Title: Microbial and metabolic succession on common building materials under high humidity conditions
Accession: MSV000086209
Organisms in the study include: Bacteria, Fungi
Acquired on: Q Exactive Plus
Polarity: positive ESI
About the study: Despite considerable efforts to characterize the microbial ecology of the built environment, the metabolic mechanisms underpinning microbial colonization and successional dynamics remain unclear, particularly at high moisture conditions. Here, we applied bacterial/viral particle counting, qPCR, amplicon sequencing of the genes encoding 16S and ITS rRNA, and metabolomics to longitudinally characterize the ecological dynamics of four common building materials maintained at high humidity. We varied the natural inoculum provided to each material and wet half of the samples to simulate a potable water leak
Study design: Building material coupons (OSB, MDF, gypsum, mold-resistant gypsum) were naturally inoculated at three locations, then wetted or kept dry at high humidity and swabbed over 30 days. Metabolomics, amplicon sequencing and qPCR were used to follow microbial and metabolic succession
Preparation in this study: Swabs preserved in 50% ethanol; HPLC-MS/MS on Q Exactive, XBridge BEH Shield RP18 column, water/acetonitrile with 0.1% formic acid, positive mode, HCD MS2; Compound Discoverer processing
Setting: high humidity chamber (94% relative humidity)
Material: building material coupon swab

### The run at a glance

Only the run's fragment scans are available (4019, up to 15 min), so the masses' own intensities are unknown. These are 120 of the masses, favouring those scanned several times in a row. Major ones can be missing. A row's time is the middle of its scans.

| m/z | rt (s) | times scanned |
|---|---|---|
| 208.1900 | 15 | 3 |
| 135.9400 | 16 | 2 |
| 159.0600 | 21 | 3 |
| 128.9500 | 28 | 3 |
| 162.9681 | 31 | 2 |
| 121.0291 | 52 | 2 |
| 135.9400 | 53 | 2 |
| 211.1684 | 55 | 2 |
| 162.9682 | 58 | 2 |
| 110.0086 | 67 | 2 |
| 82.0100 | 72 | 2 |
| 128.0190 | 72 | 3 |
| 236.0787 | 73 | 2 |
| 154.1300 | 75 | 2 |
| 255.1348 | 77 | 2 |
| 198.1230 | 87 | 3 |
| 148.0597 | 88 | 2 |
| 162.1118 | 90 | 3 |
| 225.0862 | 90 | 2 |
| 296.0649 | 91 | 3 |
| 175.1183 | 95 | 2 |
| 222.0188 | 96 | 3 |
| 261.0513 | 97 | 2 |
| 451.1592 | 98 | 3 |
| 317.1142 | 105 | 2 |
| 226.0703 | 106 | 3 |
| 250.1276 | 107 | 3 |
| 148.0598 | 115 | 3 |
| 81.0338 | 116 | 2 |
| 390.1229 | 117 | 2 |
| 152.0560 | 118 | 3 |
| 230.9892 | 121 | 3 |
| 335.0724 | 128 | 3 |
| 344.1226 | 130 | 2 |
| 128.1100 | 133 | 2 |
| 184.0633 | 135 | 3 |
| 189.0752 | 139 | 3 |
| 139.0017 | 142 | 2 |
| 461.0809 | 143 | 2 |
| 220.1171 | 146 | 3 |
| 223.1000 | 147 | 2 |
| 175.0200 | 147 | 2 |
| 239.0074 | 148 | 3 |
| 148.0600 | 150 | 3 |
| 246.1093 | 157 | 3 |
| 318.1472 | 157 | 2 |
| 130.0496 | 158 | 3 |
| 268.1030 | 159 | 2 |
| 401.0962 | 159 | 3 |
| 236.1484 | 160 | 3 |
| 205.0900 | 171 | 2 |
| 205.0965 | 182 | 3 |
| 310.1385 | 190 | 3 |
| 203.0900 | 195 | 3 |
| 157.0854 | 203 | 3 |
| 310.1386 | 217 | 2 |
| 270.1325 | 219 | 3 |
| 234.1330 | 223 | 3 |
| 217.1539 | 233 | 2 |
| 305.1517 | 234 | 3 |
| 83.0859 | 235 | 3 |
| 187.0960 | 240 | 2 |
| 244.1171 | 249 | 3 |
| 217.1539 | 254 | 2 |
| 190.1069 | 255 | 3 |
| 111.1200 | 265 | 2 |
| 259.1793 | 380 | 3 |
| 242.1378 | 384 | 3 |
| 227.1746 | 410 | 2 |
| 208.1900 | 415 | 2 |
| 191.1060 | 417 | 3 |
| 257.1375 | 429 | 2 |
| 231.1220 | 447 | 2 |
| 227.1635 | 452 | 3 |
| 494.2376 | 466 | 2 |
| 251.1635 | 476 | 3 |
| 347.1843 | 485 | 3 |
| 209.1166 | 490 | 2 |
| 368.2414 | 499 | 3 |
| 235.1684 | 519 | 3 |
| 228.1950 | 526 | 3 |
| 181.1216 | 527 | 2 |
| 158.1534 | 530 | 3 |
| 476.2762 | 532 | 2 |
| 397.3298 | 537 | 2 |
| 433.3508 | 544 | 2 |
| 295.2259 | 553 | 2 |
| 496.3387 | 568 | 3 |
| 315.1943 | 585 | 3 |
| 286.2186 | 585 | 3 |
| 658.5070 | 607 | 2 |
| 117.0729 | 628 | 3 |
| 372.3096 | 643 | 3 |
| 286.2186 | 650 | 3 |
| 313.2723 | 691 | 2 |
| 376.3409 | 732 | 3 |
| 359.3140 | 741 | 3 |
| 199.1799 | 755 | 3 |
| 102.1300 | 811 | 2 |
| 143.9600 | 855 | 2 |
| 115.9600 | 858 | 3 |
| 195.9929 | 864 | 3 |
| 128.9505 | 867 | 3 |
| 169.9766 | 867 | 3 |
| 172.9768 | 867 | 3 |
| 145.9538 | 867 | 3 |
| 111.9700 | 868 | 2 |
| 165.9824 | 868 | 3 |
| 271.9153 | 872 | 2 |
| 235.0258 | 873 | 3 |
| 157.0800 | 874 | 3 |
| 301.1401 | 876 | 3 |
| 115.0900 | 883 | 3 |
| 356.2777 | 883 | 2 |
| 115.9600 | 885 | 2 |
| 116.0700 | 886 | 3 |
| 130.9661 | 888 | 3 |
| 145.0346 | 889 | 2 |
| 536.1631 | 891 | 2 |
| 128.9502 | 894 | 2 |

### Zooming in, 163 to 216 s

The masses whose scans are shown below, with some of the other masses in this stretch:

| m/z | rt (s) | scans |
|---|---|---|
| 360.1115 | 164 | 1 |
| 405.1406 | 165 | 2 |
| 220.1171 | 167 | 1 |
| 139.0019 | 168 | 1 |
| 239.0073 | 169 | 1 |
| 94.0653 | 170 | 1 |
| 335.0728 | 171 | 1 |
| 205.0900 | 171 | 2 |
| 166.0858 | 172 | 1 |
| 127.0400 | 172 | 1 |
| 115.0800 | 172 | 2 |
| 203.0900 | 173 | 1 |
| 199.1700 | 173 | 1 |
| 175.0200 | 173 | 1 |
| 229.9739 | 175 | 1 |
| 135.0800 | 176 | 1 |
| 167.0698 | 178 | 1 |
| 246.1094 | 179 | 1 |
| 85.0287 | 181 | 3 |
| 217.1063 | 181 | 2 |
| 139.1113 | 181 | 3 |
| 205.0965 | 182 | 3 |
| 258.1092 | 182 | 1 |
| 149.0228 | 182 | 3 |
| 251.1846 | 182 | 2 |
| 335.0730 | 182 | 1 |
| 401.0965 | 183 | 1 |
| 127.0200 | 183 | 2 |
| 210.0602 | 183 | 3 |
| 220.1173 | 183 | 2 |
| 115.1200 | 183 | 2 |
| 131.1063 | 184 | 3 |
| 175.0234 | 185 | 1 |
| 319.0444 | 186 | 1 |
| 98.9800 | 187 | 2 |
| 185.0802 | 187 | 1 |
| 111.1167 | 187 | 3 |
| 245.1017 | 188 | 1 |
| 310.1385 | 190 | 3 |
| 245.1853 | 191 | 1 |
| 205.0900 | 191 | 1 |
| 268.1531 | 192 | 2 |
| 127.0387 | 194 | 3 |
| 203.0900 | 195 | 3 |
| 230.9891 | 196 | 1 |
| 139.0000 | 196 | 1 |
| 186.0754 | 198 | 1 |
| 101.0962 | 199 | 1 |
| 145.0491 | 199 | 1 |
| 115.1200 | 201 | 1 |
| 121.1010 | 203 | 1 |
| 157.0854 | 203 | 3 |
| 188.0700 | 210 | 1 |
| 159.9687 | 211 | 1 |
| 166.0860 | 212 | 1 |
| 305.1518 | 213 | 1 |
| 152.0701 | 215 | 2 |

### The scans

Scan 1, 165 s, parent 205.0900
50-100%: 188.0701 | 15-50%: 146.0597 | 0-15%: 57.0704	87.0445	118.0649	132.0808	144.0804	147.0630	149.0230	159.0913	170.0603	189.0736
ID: Small ions: 144.0804 C10H10N+.

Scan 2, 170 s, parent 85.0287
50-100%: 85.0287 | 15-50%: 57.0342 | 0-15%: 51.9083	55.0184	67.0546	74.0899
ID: Mass differences fit CO to 57.0342, CH2O to 55.0184. Small ions: 57.0342 C3H5O+, 55.0184 C3H3O+.

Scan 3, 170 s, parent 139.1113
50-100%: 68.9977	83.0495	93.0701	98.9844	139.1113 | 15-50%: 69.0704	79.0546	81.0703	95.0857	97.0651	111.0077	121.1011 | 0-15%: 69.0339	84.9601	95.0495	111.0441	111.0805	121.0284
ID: Ion C9H15O+, likely [M+H]+ of C9H14O; structure open.
Candidates for C9H14O [M+H]+, with the chance of each: Isophorone, CC1=CC(=O)CC(C)(C)C1 (4%) | 7-methylocta-1,6-dien-3-one, C=CC(=O)CCC=C(C)C (4%) | Trans,cis-2,6-Nonadienal, CCC=CCCC=CC=O (3%) | something else (89%)
Annotated peaks: 139.1113 C9H15O+ (precursor) | 121.1011 C9H13+ | 111.0805 C7H11O+ | 97.0651 C6H9O+ | 95.0857 C7H11+ | 95.0495 C6H7O+ | 93.0701 C7H9+ | 83.0495 C5H7O+ | 81.0703 C6H9+ | 79.0546 C6H7+ | 69.0704 C5H9+ | 69.0339 C4H5O+

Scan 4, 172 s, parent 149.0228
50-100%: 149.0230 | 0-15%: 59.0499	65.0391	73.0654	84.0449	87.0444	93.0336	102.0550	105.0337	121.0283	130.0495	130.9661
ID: The ion is C8H5O3+.

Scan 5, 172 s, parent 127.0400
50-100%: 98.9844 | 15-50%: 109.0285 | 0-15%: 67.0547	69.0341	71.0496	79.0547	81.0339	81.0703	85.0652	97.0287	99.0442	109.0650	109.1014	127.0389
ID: The ion is C6H7O3+. Much of the strong signal is not assigned to this ion.

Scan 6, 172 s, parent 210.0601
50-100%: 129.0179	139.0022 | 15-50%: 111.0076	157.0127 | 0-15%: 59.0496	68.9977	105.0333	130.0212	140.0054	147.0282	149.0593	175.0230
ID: Citric acid, C6H8O7, [M+NH4]+, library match (level 2). SMILES OC(CC(=O)O)(CC(=O)O)C(=O)O.
Annotated peaks: 175.0230 C6H7O6+ | 157.0127 C6H5O5+ | 147.0282 C5H7O5+ | 129.0179 C5H5O4+ | 111.0076 C5H3O3+ | 68.9977 C3HO2+

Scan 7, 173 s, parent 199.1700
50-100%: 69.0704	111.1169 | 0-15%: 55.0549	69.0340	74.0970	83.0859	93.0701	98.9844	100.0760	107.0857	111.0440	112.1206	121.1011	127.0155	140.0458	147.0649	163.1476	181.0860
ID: Ion C12H23O2+, likely [M+H]+ of C12H22O2; structure open.
Annotated peaks: 163.1476 C12H19+ | 111.1169 C8H15+ | 93.0701 C7H9+ | 83.0859 C6H11+ | 69.0704 C5H9+ | 69.0340 C4H5O+ | 55.0549 C4H7+

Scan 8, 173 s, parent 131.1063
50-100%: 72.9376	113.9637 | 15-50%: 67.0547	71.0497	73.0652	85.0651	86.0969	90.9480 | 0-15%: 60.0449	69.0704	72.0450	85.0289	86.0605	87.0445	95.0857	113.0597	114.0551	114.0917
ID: Mass differences fit C2H6O to 85.0651. Small ions: 86.0969 C5H12N+, 85.0651 C5H9O+, 73.0652 C4H9O+, 71.0497 C4H7O+, 69.0704 C5H9+. Possible markers: 86.0969 (leucine or isoleucine immonium).

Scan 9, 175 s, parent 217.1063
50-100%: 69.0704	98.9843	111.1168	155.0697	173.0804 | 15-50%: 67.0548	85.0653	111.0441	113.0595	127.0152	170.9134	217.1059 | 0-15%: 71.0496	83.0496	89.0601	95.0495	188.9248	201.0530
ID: Ion C10H17O5+, likely [M+H]+ of C10H16O5; structure open. A better scan would help confirm this.
Candidates, with the chance of each: Lactone G (AA-DEG), O=C1CCCCC(=O)OCCOCCO1 as [M+H]+ (26%) | bis(2-hydroxyethyl) hexanedioate, O=C(CCCCC(=O)OCCO)OCCO as [M+H-H2O]+ (8%) | 6-[2-(2-hydroxyethoxy)ethoxy]-6-oxohexanoic acid, O=C(O)CCCCC(=O)OCCOCCO as [M+H-H2O]+ (3%) | something else (63%)
Annotated peaks: 217.1059 C10H17O5+ (precursor) | 173.0804 C8H13O4+ | 155.0697 C8H11O3+ | 113.0595 C6H9O2+ | 111.1168 C8H15+ | 111.0441 C6H7O2+ | 95.0495 C6H7O+ | 89.0601 C4H9O2+ | 85.0653 C5H9O+ | 83.0496 C5H7O+ | 71.0496 C4H7O+ | 69.0704 C5H9+ | 67.0548 C5H7+

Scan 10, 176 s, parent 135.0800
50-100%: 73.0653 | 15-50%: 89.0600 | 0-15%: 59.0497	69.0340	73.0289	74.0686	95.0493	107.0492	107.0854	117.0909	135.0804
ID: The ion is C9H11O+.

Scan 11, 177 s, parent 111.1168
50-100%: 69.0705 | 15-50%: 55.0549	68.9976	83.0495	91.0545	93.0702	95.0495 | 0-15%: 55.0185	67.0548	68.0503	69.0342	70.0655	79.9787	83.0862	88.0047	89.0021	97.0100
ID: The ion is C8H15+.

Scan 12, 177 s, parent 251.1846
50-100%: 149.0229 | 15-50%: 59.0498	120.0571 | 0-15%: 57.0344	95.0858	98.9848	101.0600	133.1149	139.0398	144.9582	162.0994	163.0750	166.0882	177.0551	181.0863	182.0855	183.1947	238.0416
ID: Small ions: 59.0498 C3H7O+.

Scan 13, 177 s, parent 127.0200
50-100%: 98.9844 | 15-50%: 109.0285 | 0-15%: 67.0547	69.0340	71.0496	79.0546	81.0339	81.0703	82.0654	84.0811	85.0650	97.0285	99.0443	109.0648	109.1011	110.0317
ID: Small ions: 81.0339 C5H5O+, 69.0340 C4H5O+.

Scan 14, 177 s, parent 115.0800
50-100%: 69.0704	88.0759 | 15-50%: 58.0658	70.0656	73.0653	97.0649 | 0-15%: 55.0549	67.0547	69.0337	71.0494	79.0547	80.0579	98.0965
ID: Unassigned.

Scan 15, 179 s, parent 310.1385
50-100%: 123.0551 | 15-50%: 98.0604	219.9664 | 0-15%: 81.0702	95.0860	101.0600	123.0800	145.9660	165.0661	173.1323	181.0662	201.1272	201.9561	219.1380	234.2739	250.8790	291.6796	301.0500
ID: Best ion formula, uncertain: C14H20N3O5+.
Annotated peaks: 173.1323 C13H17+ | 165.0661 C8H9N2O2+ | 123.0800 C8H11O+ | 123.0551 C6H7N2O+ | 101.0600 C5H9O2+ | 98.0604 C5H8NO+ | 95.0860 C7H11+ | 81.0702 C6H9+

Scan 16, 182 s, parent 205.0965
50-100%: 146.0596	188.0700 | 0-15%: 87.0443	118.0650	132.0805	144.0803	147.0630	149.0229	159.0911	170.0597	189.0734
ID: [M+H]+ of Tryptophan (C11H12N2O2); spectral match. NC(Cc1c[nH]c2ccccc12)C(=O)O The spectrum does not separate it from O=C(O)CNCc1c[nH]c2ccccc12. Compound class: Indoles and derivatives.
Annotated peaks: 188.0700 C11H10NO2+ | 170.0597 C11H8NO+ | 159.0911 C10H11N2+ | 146.0596 C9H8NO+ | 144.0803 C10H10N+ | 132.0805 C9H10N+ | 118.0650 C8H8N+

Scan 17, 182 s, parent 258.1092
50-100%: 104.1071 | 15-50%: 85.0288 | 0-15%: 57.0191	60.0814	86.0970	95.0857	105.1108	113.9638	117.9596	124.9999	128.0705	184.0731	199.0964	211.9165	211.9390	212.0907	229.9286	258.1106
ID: Formula C8H20NO6P, ion [M+H]+. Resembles Glycero-3-phosphocholine (OC(CO)COP(=O)([O-])OCC[N+](C)(C)C) but not peak for peak; possibly an isomer. Compound class: Lipids and lipid-like molecules > Glycerophospholipids.
Annotated peaks: 258.1106 C8H21NO6P+ (precursor) | 184.0731 C5H15NO4P+ | 124.9999 C2H6O4P+ | 104.1071 C5H14NO+ | 86.0970 C5H12N+ | 60.0814 C3H10N+

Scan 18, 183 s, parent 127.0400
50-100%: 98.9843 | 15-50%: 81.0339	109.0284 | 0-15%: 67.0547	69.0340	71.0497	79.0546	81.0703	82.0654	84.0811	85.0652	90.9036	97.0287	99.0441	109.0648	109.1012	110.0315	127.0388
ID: The ion is C6H7O3+. Much of the strong signal is not assigned to this ion.

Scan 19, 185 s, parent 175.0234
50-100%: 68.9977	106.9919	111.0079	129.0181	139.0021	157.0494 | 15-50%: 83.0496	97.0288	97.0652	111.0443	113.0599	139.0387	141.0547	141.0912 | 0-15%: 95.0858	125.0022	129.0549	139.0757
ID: Ion C6H7O6+, likely [M+H]+ of C6H6O6; structure open.

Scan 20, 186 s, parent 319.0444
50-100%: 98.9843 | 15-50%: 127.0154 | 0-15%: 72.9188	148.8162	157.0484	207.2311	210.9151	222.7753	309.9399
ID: Reads as inorganic or metal-containing ion.

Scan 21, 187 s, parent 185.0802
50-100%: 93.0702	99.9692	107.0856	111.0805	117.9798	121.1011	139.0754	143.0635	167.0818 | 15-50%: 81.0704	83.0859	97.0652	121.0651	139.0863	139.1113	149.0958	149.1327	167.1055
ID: The ion is C9H13O4+. A better scan would help confirm this.

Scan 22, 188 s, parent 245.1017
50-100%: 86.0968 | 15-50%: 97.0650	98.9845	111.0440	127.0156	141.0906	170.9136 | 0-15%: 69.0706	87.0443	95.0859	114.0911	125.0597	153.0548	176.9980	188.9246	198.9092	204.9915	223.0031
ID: Small ions: 153.0548 C8H9O3+, 125.0597 C7H9O2+, 114.0911 C6H12NO+, 111.0440 C6H7O2+, 97.0650 C6H9O+, 95.0859 C7H11+, 87.0443 C4H7O2+, 86.0968 C5H12N+, 69.0706 C5H9+. Possible markers: 86.0968 (leucine or isoleucine immonium).

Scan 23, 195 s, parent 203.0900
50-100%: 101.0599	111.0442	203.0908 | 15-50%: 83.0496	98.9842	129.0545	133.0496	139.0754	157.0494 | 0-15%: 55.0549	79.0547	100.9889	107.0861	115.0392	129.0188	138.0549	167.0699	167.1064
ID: Best ion formula, uncertain: C9H15O5+. The call may need more than this one scan.
Annotated peaks: 203.0908 C9H15O5+ (precursor) | 167.0699 C9H11O3+ | 157.0494 C7H9O4+ | 139.0754 C8H11O2+ | 133.0496 C5H9O4+ | 129.0545 C6H9O3+ | 129.0188 C5H5O4+ | 115.0392 C5H7O3+ | 111.0442 C6H7O2+ | 107.0861 C8H11+ | 101.0599 C5H9O2+ | 83.0496 C5H7O+ | 79.0547 C6H7+ | 55.0549 C4H7+

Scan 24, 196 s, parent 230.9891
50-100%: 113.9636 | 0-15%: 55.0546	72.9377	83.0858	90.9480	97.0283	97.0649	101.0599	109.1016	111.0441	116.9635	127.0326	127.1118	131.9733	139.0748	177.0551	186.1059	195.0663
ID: The ion is C6H8KO7+. Another ion of the same compound would help confirm this. Much of the strong signal is not assigned to this ion.

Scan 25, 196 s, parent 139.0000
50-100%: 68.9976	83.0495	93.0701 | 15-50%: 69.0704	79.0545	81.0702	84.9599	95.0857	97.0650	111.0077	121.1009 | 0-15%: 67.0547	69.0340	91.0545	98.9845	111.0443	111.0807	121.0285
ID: Best ion formula, uncertain: C6H3O4+. Much of the strong signal is not assigned to this ion.

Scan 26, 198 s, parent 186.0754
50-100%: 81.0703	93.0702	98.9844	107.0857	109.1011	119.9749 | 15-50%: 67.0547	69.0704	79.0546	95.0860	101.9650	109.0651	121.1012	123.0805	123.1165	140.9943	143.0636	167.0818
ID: Best ion formula, uncertain: C8H12NO4+.

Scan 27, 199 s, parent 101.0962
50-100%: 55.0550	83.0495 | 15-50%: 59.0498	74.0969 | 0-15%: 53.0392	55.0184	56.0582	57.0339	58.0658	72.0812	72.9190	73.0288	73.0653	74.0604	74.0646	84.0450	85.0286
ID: Ion C6H13O+, likely [M+H]+ of C6H12O; structure open.
Candidates for C6H12O [M+H]+, with the chance of each: 3-Hexen-1-ol, CCC=CCCO (27%) | 1-hexen-3-ol, C=CC(O)CCC (7%) | Methyl isobutyl ketone, CC(=O)CC(C)C (6%) | 3-Methyl-1-penten-3-ol, C=CC(C)(O)CC (5%) | something else (55%)
Annotated peaks: 73.0653 C4H9O+ | 59.0498 C3H7O+ | 55.0550 C4H7+

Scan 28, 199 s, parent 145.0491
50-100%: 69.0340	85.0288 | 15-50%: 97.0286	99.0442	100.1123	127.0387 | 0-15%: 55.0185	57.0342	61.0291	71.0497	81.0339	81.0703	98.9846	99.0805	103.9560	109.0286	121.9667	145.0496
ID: The ion is C6H9O4+.
Annotated peaks: 145.0496 C6H9O4+ (precursor) | 127.0387 C6H7O3+ | 109.0286 C6H5O2+ | 99.0442 C5H7O2+ | 97.0286 C5H5O2+ | 85.0288 C4H5O2+ | 81.0339 C5H5O+ | 71.0497 C4H7O+ | 69.0340 C4H5O+ | 61.0291 C2H5O2+ | 57.0342 C3H5O+ | 55.0185 C3H3O+

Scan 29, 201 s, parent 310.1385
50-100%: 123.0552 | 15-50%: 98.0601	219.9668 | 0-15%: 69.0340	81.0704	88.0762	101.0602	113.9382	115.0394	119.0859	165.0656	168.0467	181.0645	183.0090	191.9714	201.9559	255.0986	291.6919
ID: Best ion formula, uncertain: C14H20N3O5+.
Annotated peaks: 181.0645 C13H9O+ | 165.0656 C8H9N2O2+ | 123.0552 C6H7N2O+ | 119.0859 C9H11+ | 101.0602 C5H9O2+ | 98.0601 C5H8NO+ | 88.0762 C4H10NO+ | 81.0704 C6H9+ | 69.0340 C4H5O+

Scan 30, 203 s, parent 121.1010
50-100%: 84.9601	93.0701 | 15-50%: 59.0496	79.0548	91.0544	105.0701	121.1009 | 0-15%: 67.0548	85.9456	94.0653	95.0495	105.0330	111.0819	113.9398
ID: The ion is C9H13+. Possibly formed in the source.
Annotated peaks: 121.1009 C9H13+ (precursor) | 105.0701 C8H9+ | 93.0701 C7H9+ | 91.0544 C7H7+ | 79.0548 C6H7+ | 67.0548 C5H7+

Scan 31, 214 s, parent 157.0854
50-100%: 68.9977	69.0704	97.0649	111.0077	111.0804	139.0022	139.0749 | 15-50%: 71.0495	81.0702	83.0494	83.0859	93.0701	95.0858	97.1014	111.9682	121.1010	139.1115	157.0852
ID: Ion C8H13O3+, likely [M+H]+ of C8H12O3; structure open.
Annotated peaks: 157.0852 C8H13O3+ (precursor) | 139.0749 C8H11O2+ | 111.0804 C7H11O+ | 97.0649 C6H9O+ | 95.0858 C7H11+ | 93.0701 C7H9+ | 83.0859 C6H11+ | 83.0494 C5H7O+ | 81.0702 C6H9+ | 71.0495 C4H7O+ | 69.0704 C5H9+ | 68.9977 C3HO2+

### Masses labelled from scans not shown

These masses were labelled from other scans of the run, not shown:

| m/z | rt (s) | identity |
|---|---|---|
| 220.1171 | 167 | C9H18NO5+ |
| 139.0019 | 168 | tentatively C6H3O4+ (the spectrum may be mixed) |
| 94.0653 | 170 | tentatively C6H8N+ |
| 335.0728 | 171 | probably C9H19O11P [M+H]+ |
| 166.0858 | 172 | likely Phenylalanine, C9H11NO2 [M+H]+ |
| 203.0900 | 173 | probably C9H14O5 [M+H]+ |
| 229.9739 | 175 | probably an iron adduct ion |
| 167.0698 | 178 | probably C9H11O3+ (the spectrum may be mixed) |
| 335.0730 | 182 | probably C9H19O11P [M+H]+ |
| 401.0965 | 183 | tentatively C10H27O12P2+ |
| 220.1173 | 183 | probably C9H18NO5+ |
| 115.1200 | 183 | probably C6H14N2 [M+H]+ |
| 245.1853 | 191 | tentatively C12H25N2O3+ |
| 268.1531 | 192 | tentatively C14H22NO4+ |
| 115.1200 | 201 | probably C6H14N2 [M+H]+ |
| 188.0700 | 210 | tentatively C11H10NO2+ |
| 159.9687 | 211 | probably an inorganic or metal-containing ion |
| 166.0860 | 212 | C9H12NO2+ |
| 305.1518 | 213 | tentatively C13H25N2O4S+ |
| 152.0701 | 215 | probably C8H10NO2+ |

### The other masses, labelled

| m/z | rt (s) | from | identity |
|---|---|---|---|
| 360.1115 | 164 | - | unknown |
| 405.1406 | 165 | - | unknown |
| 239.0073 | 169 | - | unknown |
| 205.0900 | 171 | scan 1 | unknown |
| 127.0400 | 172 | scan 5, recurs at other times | probably C6H7O3+ (the spectrum may be mixed) (perhaps background, or a peak's tail) |
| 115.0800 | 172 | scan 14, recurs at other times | unknown (perhaps background, or a peak's tail) |
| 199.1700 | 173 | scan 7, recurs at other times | probably C12H22O2 [M+H]+ (perhaps background, or a peak's tail) |
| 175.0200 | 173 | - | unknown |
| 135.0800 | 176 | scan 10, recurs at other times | probably C9H11O+ (perhaps background, or a peak's tail) |
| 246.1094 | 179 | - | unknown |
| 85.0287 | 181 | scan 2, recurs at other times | unknown (perhaps background, or a peak's tail) |
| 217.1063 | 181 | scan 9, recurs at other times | probably C10H16O5 [M+H]+ (perhaps background, or a peak's tail) |
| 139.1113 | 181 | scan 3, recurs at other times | probably C9H14O [M+H]+ (perhaps background, or a peak's tail) |
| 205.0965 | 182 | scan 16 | putatively Tryptophan or an isomer, C11H12N2O2 [M+H]+ |
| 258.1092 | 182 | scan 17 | tentatively Glycero-3-phosphocholine or an isomer, C8H20NO6P [M+H]+ |
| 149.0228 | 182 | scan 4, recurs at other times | probably C8H5O3+ (perhaps background, or a peak's tail) |
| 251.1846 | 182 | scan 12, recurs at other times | unknown (perhaps background, or a peak's tail) |
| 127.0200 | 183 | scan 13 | unknown |
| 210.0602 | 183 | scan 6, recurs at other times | putatively Citric acid, C6H8O7 [M+NH4]+ (perhaps background, or a peak's tail) |
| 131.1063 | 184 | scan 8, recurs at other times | unknown (perhaps background, or a peak's tail) |
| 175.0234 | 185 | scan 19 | probably C6H6O6 [M+H]+ |
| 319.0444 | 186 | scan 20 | probably an inorganic or metal-containing ion |
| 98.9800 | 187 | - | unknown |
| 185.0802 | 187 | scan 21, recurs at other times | probably C9H13O4+ (perhaps background, or a peak's tail) |
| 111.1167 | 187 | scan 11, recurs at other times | probably C8H15+ (perhaps background, or a peak's tail) |
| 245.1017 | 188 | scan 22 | unknown |
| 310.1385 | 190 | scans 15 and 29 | tentatively C14H20N3O5+ |
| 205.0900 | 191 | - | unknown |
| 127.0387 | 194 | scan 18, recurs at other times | probably C6H7O3+ (the spectrum may be mixed) (perhaps background, or a peak's tail) |
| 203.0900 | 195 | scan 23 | tentatively C9H15O5+ |
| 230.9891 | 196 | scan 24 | probably C6H8KO7+ (the spectrum may be mixed) |
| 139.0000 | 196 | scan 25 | tentatively C6H3O4+ (the spectrum may be mixed) |
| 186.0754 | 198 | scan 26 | tentatively C8H12NO4+ |
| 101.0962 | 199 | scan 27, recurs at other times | probably C6H12O [M+H]+ (perhaps background, or a peak's tail) |
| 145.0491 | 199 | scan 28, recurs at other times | C6H9O4+ (perhaps background, or a peak's tail) |
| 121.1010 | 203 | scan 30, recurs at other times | probably C9H13+ (perhaps background, or a peak's tail) |
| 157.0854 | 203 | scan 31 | probably C8H12O3 [M+H]+ |